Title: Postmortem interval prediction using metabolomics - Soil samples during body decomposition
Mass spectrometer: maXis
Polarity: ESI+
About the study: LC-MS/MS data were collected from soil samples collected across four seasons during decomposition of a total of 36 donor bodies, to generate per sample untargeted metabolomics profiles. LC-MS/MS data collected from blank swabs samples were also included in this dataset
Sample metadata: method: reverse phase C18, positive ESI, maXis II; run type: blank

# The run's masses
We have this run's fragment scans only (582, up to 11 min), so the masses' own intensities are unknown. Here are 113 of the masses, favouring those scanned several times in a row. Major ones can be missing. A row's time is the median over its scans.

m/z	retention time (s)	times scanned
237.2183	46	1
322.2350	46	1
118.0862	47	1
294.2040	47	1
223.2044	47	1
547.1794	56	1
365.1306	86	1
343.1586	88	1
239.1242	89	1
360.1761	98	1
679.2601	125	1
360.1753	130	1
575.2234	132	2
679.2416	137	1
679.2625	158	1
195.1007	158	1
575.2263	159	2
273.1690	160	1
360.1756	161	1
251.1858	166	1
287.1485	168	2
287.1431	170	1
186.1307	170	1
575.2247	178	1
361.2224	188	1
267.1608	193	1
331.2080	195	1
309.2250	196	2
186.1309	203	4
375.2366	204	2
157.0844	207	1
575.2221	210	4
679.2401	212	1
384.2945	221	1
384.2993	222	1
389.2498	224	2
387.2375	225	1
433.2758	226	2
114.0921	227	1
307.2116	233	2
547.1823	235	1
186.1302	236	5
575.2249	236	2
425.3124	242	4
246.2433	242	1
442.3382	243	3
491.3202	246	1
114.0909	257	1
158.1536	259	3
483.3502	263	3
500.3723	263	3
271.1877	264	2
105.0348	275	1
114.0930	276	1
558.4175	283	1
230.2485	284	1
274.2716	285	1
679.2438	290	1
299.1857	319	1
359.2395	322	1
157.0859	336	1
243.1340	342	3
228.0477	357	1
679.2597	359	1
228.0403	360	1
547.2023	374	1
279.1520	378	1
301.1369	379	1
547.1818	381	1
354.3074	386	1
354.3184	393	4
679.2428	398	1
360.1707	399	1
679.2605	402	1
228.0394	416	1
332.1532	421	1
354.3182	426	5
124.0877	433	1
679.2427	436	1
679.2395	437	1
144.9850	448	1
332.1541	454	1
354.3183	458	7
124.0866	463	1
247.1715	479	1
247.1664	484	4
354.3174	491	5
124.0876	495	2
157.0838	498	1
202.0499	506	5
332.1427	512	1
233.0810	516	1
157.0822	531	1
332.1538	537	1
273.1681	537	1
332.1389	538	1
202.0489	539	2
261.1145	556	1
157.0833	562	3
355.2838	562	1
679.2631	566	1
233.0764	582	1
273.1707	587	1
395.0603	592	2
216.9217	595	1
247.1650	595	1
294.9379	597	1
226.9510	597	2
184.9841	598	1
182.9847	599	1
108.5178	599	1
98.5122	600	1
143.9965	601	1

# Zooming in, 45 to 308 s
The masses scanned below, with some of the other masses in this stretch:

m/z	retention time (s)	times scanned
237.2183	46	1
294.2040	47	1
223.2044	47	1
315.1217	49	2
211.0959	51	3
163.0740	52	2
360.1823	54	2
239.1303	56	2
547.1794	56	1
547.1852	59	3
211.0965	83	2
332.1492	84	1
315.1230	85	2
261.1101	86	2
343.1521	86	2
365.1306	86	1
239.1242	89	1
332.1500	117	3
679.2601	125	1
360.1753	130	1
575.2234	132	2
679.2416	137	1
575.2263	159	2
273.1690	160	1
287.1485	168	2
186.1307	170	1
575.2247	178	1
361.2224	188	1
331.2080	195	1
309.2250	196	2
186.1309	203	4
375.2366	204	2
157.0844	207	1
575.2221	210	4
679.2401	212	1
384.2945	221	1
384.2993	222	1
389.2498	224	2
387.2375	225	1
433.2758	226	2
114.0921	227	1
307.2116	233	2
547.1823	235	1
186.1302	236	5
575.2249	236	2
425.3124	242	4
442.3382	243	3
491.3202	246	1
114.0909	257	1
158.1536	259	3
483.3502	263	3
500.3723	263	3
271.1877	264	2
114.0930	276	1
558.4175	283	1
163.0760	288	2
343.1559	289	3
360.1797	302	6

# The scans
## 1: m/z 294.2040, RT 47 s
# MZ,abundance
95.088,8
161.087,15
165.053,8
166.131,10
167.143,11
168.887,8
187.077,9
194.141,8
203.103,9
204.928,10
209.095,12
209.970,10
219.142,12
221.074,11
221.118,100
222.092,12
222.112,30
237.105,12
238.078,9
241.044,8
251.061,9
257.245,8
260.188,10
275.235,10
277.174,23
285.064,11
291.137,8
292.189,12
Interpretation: C17H28NO3+; most likely C17H27NO3 as [M+H]+. No structure assigned.

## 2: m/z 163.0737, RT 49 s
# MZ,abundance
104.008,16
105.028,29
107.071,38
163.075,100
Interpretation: Ion formula C10H11O2+; adduct and structure open. This scan alone may not settle the call.

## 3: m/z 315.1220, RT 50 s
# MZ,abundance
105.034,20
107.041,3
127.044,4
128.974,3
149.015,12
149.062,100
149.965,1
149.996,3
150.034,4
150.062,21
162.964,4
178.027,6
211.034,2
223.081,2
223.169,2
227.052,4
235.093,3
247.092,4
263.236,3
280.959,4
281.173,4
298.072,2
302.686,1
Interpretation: Ion formula C18H19O5+; adduct and structure open. This scan alone may not settle the call. Much of the strong signal is not assigned to this ion.

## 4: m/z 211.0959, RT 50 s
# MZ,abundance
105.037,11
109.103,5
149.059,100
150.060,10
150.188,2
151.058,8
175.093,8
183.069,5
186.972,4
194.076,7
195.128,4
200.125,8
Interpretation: Likely 2-(2-Hydroxyethoxy)ethyl benzoate, O=C(OCCOCCO)c1ccccc1 (C11H14O4, [M+H]+). Class: Benzene and substituted derivatives. This scan alone may not settle the call.
Peaks: 149.059: C9H9O2+ (piece *CCOC(=O)c1ccccc1)
Candidates for C11H14O4 [M+H]+, with the chance of each: 2-(2-Hydroxyethoxy)ethyl benzoate, O=C(OCCOCCO)c1ccccc1: 0.77; something else: 0.23

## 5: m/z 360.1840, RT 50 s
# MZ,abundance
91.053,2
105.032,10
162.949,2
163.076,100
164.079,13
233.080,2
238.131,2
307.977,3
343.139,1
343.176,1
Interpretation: Tentatively Di(propylene glycol) dibenzoate, CC(COCC(C)OC(=O)c1ccccc1)OC(=O)c1ccccc1 (C20H22O5, [M+NH4]+). Class: Benzene and substituted derivatives.
Peaks: 105.032: C7H5O+; 163.076: C10H11O2+
Candidates for C20H22O5 [M+NH4]+, with the chance of each: Di(propylene glycol) dibenzoate, CC(COCC(C)OC(=O)c1ccccc1)OC(=O)c1ccccc1: 0.62; 2-(2-benzoyloxypropoxy)propyl benzoate, CC(COC(=O)c1ccccc1)OCC(C)OC(=O)c1ccccc1: 0.14; 2-(1-benzoyloxypropan-2-yloxy)propyl benzoate, CC(COC(=O)c1ccccc1)OC(C)COC(=O)c1ccccc1: 0.06; 3-(3-benzoyloxypropoxy)propyl benzoate, O=C(OCCCOCCCOC(=O)c1ccccc1)c1ccccc1: 0.04; something else: 0.14

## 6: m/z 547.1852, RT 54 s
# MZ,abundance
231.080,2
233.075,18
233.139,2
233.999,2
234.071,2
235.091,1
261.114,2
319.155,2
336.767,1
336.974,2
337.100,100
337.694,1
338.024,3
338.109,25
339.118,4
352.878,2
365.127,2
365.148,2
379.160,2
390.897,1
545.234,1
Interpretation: Ranked ion formulas (unconfirmed): C25H31N4O8S+, score 0.09. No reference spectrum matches.

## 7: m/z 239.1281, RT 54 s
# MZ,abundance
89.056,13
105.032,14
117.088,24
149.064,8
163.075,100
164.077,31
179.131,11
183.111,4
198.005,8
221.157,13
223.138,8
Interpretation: C13H19O4+; most likely C13H18O4 as [M+H]+. No structure assigned. This scan alone may not settle the call.
Peaks: 105.032: C7H5O+; 163.075: C10H11O2+ loss of C3H8O2
Candidates for C13H18O4 [M+H]+, with the chance of each: 1-(2-hydroxypropoxy)propan-2-yl benzoate, CC(O)COCC(C)OC(=O)c1ccccc1: 0.17; 1-(1-hydroxypropan-2-yloxy)propan-2-yl benzoate, CC(CO)OCC(C)OC(=O)c1ccccc1: 0.08; 2-(2-hydroxypropoxy)propyl benzoate, CC(O)COC(C)COC(=O)c1ccccc1: 0.08; 3-(3-hydroxypropoxy)propyl benzoate, O=C(OCCCOCCCO)c1ccccc1: 0.05; 2-(1-hydroxypropan-2-yloxy)propyl benzoate, CC(CO)OC(C)COC(=O)c1ccccc1: 0.04; something else: 0.58

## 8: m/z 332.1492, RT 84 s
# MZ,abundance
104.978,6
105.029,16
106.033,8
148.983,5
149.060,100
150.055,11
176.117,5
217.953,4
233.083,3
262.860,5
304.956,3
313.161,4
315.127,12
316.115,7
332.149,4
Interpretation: Ion formula C18H22NO5+; adduct and structure open. This scan alone may not settle the call.
Peaks: 149.060: C9H9O2+; 150.055: C8H8NO2+; 316.115: C17H18NO5+ loss of CH4; 332.149: C18H22NO5+ precursor

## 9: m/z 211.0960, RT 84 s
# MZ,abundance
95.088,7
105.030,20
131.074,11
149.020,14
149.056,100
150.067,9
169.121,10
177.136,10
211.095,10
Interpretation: Ion formula C11H15O4+; adduct and structure open. This scan alone may not settle the call. Much of the strong signal is not assigned to this ion.

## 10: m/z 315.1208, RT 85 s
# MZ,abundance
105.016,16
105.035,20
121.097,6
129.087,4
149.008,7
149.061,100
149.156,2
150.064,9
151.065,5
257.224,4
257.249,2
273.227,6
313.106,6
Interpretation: Likely Diethylene glycol dibenzoate, O=C(OCCOCCOC(=O)c1ccccc1)c1ccccc1 (C18H18O5, [M+H]+). This scan alone may not settle the call.
Peaks: 105.035: C7H5O+ benzoyl; 149.061: C9H9O2+ (piece *CCOC(=O)c1ccccc1)
Candidates for C18H18O5 [M+H]+, with the chance of each: Diethylene glycol dibenzoate, O=C(OCCOCCOC(=O)c1ccccc1)c1ccccc1: 0.87; something else: 0.13

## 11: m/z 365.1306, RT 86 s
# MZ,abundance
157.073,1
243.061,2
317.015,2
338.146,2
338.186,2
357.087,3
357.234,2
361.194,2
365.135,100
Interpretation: Best ion formula, uncertain: C20H22NaO5+. This ion alone may not settle the call.

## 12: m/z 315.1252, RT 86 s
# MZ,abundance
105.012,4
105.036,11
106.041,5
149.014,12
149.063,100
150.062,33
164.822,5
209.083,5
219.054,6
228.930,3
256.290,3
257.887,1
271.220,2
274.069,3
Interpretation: Best ion formula, uncertain: C18H19O5+. This scan alone may not settle the call. Much of the strong signal is not assigned to this ion.

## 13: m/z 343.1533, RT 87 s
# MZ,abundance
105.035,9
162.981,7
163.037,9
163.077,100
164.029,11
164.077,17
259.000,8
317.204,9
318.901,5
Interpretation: Likely Di(propylene glycol) dibenzoate, CC(COCC(C)OC(=O)c1ccccc1)OC(=O)c1ccccc1 (C20H22O5, [M+H]+). This scan alone may not settle the call.
Peaks: 105.035: C7H5O+ benzoyl; 163.037: C9H7O3+; 163.077: C10H11O2+ (piece *CC(C)OC(=O)c1ccccc1)
Candidates for C20H22O5 [M+H]+, with the chance of each: Di(propylene glycol) dibenzoate, CC(COCC(C)OC(=O)c1ccccc1)OC(=O)c1ccccc1: 0.76; 2-(2-benzoyloxypropoxy)propyl benzoate, CC(COC(=O)c1ccccc1)OCC(C)OC(=O)c1ccccc1: 0.03; something else: 0.21

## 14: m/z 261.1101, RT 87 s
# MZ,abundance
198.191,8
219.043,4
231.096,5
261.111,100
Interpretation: Best ion formula, uncertain: C13H18NaO4+. This ion alone may not settle the call.

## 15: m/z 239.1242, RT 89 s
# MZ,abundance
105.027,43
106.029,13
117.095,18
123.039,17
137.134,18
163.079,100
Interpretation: Best ion formula, uncertain: C13H19O4+. This scan alone may not settle the call. Much of the strong signal is not assigned to this ion.

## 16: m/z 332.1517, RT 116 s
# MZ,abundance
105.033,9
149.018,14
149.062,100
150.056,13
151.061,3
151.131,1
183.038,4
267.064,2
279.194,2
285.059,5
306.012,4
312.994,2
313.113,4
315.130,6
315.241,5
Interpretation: Best ion formula, uncertain: C18H22NO5+. This scan alone may not settle the call. Much of the strong signal is not assigned to this ion.

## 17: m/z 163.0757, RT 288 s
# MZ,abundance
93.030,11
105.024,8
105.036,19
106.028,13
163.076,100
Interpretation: Ion formula C10H11O2+; adduct and structure open. This scan alone may not settle the call.

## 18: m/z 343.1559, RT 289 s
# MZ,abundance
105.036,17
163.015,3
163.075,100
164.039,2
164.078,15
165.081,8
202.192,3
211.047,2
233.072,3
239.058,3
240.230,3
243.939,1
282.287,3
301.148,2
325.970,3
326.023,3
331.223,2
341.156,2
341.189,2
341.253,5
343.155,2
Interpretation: Tentatively Di(propylene glycol) dibenzoate, CC(COCC(C)OC(=O)c1ccccc1)OC(=O)c1ccccc1 (C20H22O5, [M+H]+). This scan alone may not settle the call.
Peaks: 163.075: C10H11O2+; 343.155: C20H23O5+ precursor
Candidates for C20H22O5 [M+H]+, with the chance of each: Di(propylene glycol) dibenzoate, CC(COCC(C)OC(=O)c1ccccc1)OC(=O)c1ccccc1: 0.51; 2-(2-benzoyloxypropoxy)propyl benzoate, CC(COC(=O)c1ccccc1)OCC(C)OC(=O)c1ccccc1: 0.06; 3-(3-benzoyloxypropoxy)propyl benzoate, O=C(OCCCOCCCOC(=O)c1ccccc1)c1ccccc1: 0.06; something else: 0.37

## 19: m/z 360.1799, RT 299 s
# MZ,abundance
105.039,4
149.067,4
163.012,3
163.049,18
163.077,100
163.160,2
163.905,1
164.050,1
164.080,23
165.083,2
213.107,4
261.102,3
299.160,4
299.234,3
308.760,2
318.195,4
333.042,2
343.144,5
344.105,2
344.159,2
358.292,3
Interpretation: [M+NH4]+ of C20H22O5; probably Di(propylene glycol) dibenzoate, CC(COCC(C)OC(=O)c1ccccc1)OC(=O)c1ccccc1 or a near isomer. Class: Benzene and substituted derivatives. This scan alone may not settle the call.
Peaks: 163.077: C10H11O2+
Candidates for C20H22O5 [M+NH4]+, with the chance of each: Di(propylene glycol) dibenzoate, CC(COCC(C)OC(=O)c1ccccc1)OC(=O)c1ccccc1: 0.46; 2-(2-benzoyloxypropoxy)propyl benzoate, CC(COC(=O)c1ccccc1)OCC(C)OC(=O)c1ccccc1: 0.19; 2-(1-benzoyloxypropan-2-yloxy)propyl benzoate, CC(COC(=O)c1ccccc1)OC(C)COC(=O)c1ccccc1: 0.09; 3-(3-benzoyloxypropoxy)propyl benzoate, O=C(OCCCOCCCOC(=O)c1ccccc1)c1ccccc1: 0.08; something else: 0.18

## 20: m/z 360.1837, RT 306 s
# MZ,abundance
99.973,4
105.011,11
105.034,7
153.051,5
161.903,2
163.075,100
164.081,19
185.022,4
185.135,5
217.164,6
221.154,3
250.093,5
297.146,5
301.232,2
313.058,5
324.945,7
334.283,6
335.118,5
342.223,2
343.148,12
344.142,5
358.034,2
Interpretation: [M+NH4]+ of C20H22O5; probably Di(propylene glycol) dibenzoate, CC(COCC(C)OC(=O)c1ccccc1)OC(=O)c1ccccc1 or a near isomer. Class: Benzene and substituted derivatives. This scan alone may not settle the call.
Peaks: 105.034: C7H5O+; 163.075: C10H11O2+; 297.146: C19H21O3+ loss of CH5NO2
Candidates for C20H22O5 [M+NH4]+, with the chance of each: Di(propylene glycol) dibenzoate, CC(COCC(C)OC(=O)c1ccccc1)OC(=O)c1ccccc1: 0.42; 2-(2-benzoyloxypropoxy)propyl benzoate, CC(COC(=O)c1ccccc1)OCC(C)OC(=O)c1ccccc1: 0.17; 2-(1-benzoyloxypropan-2-yloxy)propyl benzoate, CC(COC(=O)c1ccccc1)OC(C)COC(=O)c1ccccc1: 0.09; 3-(3-benzoyloxypropoxy)propyl benzoate, O=C(OCCCOCCCOC(=O)c1ccccc1)c1ccccc1: 0.07; something else: 0.25

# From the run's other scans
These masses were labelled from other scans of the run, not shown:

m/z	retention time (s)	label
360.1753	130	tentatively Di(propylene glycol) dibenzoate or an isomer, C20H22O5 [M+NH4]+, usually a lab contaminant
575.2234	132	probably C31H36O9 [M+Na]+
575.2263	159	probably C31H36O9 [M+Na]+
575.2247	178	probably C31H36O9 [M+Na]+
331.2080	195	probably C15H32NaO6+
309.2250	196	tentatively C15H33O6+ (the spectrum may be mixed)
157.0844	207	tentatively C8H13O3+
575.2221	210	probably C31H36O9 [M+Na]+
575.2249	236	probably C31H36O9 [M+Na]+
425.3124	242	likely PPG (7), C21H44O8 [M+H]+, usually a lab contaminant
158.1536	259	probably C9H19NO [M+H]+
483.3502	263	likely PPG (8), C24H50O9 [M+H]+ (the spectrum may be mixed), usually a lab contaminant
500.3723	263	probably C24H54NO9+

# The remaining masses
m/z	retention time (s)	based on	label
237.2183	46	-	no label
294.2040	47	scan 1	probably C17H27NO3 [M+H]+
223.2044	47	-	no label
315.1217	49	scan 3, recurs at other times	probably C18H19O5+ (the spectrum may be mixed) (perhaps background, or a peak's tail)
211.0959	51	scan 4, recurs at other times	likely 2-(2-Hydroxyethoxy)ethyl benzoate, C11H14O4 [M+H]+, usually a lab contaminant (perhaps background, or a peak's tail)
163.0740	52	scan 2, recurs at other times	probably C10H11O2+ (perhaps background, or a peak's tail)
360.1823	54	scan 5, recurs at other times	tentatively Di(propylene glycol) dibenzoate, C20H22O5 [M+NH4]+, usually a lab contaminant (perhaps background, or a peak's tail)
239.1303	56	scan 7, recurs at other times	probably C13H18O4 [M+H]+ (perhaps background, or a peak's tail)
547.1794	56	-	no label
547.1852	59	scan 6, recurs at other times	no label (perhaps background, or a peak's tail)
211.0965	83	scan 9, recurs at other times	probably C11H15O4+ (the spectrum may be mixed) (perhaps background, or a peak's tail)
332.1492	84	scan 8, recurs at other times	probably C18H22NO5+ (perhaps background, or a peak's tail)
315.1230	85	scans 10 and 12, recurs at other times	likely Diethylene glycol dibenzoate, C18H18O5 [M+H]+, usually a lab contaminant (perhaps background, or a peak's tail)
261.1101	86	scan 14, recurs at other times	tentatively C13H18NaO4+ (perhaps background, or a peak's tail)
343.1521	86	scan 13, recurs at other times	likely Di(propylene glycol) dibenzoate, C20H22O5 [M+H]+, usually a lab contaminant (perhaps background, or a peak's tail)
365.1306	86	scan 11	tentatively C20H22NaO5+
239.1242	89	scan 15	tentatively C13H19O4+ (the spectrum may be mixed)
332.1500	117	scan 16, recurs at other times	tentatively C18H22NO5+ (the spectrum may be mixed) (perhaps background, or a peak's tail)
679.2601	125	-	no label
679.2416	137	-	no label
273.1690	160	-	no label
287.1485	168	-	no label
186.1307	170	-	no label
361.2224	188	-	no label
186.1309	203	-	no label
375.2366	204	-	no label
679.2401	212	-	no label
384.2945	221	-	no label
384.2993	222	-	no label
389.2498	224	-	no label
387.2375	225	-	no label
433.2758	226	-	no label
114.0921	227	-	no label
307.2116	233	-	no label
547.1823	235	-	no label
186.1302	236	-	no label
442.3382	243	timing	probably [M+NH4]+ of the molecule that gives 425.3124 (likely PPG (7)), usually a lab contaminant
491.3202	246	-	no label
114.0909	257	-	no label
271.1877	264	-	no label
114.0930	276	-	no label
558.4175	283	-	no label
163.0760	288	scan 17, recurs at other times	probably C10H11O2+ (perhaps background, or a peak's tail)
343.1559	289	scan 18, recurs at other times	tentatively Di(propylene glycol) dibenzoate, C20H22O5 [M+H]+, usually a lab contaminant (perhaps background, or a peak's tail)
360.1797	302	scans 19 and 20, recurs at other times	likely Di(propylene glycol) dibenzoate or an isomer, C20H22O5 [M+NH4]+, usually a lab contaminant (perhaps background, or a peak's tail)

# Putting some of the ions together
- At 242 s, 2 masses probably come from one molecule, likely PPG (7) (C21H44O8), usually a lab contaminant: 425.3124 [M+H]+ and 442.3382 [M+NH4]+.